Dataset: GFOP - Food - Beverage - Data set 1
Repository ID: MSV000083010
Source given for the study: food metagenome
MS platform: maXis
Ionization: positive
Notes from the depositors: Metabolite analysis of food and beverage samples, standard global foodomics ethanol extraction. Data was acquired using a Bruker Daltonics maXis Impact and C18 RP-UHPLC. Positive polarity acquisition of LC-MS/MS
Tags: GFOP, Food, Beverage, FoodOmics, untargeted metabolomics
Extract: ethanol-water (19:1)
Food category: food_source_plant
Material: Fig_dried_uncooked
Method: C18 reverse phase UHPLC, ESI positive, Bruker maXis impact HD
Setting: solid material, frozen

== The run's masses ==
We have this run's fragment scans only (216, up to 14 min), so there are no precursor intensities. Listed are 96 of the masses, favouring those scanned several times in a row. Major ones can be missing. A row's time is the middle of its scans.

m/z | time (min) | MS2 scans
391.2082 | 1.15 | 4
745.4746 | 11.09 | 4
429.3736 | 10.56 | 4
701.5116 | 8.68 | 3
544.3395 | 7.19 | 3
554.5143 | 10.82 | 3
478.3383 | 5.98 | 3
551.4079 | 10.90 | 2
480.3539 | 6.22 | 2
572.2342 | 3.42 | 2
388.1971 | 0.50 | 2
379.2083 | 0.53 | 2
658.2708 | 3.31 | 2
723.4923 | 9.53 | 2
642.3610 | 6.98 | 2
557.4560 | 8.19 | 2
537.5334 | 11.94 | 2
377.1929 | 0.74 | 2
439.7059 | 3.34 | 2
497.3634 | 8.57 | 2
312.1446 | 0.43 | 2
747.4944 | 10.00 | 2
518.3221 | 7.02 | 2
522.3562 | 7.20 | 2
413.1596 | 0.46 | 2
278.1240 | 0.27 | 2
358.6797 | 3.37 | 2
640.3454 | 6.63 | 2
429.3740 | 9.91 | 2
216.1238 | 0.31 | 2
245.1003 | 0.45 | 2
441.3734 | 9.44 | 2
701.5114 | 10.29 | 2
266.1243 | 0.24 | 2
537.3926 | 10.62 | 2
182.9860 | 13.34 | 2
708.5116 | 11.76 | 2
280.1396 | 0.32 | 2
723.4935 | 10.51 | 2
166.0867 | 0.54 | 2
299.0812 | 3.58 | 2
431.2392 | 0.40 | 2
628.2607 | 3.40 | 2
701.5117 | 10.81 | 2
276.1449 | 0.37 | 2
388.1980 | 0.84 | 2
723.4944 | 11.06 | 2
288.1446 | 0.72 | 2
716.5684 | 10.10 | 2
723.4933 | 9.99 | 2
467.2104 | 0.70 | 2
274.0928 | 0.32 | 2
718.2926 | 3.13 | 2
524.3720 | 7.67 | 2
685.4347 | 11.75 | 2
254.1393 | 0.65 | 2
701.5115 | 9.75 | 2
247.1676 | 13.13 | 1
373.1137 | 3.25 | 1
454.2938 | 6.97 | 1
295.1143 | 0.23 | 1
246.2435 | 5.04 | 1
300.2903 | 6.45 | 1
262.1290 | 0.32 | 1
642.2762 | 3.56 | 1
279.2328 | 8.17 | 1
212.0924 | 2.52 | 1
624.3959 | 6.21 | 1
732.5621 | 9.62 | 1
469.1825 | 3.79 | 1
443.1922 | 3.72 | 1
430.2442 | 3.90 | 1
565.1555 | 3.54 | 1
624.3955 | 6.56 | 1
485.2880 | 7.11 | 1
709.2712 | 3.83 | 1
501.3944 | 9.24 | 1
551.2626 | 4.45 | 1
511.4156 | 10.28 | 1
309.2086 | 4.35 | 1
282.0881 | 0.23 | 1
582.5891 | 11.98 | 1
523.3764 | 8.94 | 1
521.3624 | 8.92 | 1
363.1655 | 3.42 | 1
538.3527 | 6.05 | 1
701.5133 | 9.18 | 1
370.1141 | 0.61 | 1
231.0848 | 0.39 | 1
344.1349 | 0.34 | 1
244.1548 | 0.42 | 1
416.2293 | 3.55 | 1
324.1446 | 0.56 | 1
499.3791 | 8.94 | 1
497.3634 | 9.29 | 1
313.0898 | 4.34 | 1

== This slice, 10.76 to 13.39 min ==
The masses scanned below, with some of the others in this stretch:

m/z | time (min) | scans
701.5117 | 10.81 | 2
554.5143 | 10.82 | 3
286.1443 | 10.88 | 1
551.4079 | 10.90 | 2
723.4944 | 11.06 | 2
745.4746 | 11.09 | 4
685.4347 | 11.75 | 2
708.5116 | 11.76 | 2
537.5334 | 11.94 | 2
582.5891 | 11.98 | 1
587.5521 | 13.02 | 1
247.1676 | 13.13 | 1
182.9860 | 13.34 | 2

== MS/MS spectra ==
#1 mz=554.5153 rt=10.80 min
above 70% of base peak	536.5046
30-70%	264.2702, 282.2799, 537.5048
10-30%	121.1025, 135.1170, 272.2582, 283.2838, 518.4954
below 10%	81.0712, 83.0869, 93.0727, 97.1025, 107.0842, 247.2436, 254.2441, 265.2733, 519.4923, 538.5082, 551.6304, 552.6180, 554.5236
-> Likely formula C34H67NO4 ([M+H]+, ion C34H68NO4+). Confidence 0.99.
Peaks:
554.5236: C34H68NO4+ (precursor)
536.5046: C34H66NO3+ loss of H2O
518.4954: C34H64NO2+ loss of 2 H2O
282.2799: C18H36NO+
272.2582: C16H34NO2+
264.2702: C18H34N+
247.2436: C18H31+
135.1170: C10H15+
121.1025: C9H13+
81.0712: C6H9+

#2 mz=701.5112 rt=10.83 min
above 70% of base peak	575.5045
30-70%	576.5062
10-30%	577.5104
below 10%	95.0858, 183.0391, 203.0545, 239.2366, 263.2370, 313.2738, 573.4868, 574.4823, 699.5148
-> Tentatively 1-palmitoyl-2-linoleoyl-glycero-3-phosphoethanol, CCCCCC=CCC=CCCCCCCCC(=O)OC(COC(=O)CCCCCCCCCCCCCCC)COP(=O)(O)OCC or a related isomer (C39H73O8P, [M+H]+). Confidence 0.55. Class: Glycerophospholipids.
Peaks:
575.5045: C37H67O4+
313.2738: C19H37O3+
263.2370: C18H31O+

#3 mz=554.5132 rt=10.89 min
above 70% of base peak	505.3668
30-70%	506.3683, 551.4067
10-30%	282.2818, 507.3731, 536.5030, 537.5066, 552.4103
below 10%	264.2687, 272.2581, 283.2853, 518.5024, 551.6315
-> Tentative composition C34H68NO4+. This scan alone may not settle the call. Some main peaks are unassigned, so the spectrum may be mixed.

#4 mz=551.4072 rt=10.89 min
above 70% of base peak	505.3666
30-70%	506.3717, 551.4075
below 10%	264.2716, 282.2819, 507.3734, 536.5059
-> Precursor loses C2H6O to 505.3666. Formula candidates: C31H55N2O6+ 0.22. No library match.

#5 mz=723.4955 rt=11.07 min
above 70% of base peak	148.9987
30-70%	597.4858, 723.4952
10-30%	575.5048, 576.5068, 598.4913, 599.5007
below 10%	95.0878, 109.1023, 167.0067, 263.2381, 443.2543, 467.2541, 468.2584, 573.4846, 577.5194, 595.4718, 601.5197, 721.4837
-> Tentatively CCCCCC=CCC=CCCCCCCCC(=O)OCC(COP(=O)(O)OCC)OC(=O)CCCCCCCCCCCCCCC or a related isomer (C39H73O8P, [M+Na]+). Confidence 0.53.
Peaks:
723.4952: C39H73NaO8P+ (precursor)
601.5197: C37H70NaO4+
599.5007: C37H68NaO4+
467.2541: C23H41NaO6P+
443.2543: C21H41NaO6P+
263.2381: C18H31O+
148.9987: C2H7NaO4P+

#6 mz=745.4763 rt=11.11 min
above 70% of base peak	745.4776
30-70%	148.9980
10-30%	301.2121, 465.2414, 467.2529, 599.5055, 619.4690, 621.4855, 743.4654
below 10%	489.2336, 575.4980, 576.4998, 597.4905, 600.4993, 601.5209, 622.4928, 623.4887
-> Comes out with scan 5, and together they fit one molecule, C39H73O8P, as [M+Na]+ there and [M+2Na-H]+ here. From this scan alone: Likely formula C41H71O8P ([M+Na]+, ion C41H71NaO8P+). This scan alone may not settle the call. Confidence 0.79.
Peaks:
745.4776: C41H71NaO8P+ (precursor)
622.4928: C39H67NaO4+•
621.4855: C39H66NaO4+
148.9980: C2H7NaO4P+

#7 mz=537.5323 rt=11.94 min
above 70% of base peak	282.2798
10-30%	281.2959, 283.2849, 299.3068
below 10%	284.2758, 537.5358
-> Tentatively N-[2-(hexadecanoylamino)ethyl]hexadecanamide, CCCCCCCCCCCCCCCC(=O)NCCNC(=O)CCCCCCCCCCCCCCC or a related isomer (C34H68N2O2, [M+H]+). Confidence 0.68.
Peaks:
537.5358: C34H69N2O2+ (precursor)
299.3068: C18H39N2O+
282.2798: C18H36NO+
281.2959: C18H37N2+

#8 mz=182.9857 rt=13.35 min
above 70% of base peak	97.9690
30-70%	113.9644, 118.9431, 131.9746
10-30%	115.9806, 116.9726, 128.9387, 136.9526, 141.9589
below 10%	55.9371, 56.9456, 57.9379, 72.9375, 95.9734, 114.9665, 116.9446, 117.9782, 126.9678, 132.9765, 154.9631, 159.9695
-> Reads as inorganic or metal-containing ion. Confidence 0.80.

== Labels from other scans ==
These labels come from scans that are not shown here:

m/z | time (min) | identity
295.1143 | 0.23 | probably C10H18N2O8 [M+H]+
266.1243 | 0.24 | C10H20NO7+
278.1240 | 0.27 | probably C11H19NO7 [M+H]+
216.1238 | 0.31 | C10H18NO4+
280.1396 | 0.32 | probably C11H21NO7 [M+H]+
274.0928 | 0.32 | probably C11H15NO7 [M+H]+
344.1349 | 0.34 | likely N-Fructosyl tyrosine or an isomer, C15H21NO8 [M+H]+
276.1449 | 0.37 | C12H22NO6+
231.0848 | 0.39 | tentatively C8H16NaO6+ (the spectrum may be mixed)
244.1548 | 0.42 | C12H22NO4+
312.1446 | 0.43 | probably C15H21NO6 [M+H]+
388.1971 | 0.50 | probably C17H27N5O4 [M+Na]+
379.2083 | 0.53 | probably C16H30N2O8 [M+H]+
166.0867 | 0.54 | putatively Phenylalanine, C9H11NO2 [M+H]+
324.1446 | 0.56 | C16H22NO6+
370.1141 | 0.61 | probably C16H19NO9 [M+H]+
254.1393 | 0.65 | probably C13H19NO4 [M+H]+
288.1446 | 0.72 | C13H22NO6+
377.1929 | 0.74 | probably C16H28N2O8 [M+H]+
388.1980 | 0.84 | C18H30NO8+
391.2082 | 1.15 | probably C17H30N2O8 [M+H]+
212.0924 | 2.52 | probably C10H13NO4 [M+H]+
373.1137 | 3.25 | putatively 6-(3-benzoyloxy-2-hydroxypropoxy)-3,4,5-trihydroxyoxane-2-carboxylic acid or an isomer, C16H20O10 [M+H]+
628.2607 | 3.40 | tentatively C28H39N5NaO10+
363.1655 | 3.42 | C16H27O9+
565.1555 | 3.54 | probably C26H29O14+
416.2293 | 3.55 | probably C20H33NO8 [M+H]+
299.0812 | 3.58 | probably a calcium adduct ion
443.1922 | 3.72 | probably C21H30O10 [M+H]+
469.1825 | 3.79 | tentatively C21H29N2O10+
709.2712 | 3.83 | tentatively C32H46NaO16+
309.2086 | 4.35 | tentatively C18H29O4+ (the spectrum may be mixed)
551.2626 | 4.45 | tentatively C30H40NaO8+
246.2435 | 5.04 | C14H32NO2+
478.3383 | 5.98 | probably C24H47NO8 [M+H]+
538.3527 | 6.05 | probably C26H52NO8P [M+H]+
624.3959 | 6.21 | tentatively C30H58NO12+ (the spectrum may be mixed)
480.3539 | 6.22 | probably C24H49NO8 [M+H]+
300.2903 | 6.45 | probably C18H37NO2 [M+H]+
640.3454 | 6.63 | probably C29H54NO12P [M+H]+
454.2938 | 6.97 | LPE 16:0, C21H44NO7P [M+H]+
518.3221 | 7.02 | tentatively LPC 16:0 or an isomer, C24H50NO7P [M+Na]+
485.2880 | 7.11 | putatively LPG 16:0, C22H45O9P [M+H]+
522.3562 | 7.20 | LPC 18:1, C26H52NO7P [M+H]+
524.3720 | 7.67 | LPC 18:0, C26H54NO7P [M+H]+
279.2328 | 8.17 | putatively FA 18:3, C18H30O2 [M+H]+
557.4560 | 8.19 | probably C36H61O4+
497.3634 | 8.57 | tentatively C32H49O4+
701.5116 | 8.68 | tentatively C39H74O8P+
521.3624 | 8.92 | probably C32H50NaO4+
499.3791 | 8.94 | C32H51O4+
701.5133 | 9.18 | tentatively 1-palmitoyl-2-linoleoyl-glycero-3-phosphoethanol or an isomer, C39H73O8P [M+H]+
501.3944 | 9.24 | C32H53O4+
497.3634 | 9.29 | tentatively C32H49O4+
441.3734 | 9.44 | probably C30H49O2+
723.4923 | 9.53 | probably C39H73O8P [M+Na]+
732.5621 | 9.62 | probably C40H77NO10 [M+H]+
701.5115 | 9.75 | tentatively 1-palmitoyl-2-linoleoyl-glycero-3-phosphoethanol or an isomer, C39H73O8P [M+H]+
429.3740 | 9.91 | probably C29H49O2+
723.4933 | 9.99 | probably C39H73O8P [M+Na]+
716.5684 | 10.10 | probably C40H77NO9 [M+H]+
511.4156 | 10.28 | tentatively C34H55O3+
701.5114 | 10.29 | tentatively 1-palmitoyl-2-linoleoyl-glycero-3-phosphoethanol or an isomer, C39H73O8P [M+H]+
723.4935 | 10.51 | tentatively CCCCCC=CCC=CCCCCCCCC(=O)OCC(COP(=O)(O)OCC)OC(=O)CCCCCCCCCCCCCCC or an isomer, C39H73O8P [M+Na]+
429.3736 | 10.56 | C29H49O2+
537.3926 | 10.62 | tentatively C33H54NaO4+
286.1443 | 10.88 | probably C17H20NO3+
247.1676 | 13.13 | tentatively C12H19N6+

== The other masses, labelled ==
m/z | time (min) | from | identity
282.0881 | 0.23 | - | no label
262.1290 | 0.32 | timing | probably [M+H-H2O]+ of the molecule that gives 280.1396 (C11H21NO7)
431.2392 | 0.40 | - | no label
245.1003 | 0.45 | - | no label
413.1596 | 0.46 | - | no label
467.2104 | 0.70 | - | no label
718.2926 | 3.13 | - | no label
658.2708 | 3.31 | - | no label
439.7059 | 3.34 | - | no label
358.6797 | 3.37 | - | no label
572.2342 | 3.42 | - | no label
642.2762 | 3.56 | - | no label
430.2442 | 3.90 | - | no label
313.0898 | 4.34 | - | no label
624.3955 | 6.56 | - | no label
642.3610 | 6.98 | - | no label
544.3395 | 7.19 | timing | probably [M+Na]+ of the molecule that gives 522.3562 (LPC 18:1)
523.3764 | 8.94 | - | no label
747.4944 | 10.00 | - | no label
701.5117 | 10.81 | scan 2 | tentatively 1-palmitoyl-2-linoleoyl-glycero-3-phosphoethanol or an isomer, C39H73O8P [M+H]+
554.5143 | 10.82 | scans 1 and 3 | probably C34H67NO4 [M+H]+
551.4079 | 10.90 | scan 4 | no label
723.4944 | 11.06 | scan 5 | tentatively CCCCCC=CCC=CCCCCCCCC(=O)OCC(COP(=O)(O)OCC)OC(=O)CCCCCCCCCCCCCCC or an isomer, C39H73O8P [M+Na]+
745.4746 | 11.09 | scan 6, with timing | probably C41H71O8P [M+Na]+, though it may just be [M+2Na-H]+ of the molecule that gives 723.4944 (C39H73O8P)
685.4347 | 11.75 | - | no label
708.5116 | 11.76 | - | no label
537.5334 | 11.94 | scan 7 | tentatively N-[2-(hexadecanoylamino)ethyl]hexadecanamide or an isomer, C34H68N2O2 [M+H]+, usually a lab contaminant
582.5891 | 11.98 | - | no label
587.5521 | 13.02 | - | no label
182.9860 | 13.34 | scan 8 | probably an inorganic or metal-containing ion

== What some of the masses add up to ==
- At 0.32 min, 2 masses probably come from one molecule, C11H21NO7: 280.1396 [M+H]+ and 262.1290 [M+H-H2O]+.
- At 7.20 min, 2 masses probably come from one molecule, LPC 18:1 (C26H52NO7P): 522.3562 [M+H]+ and 544.3395 [M+Na]+.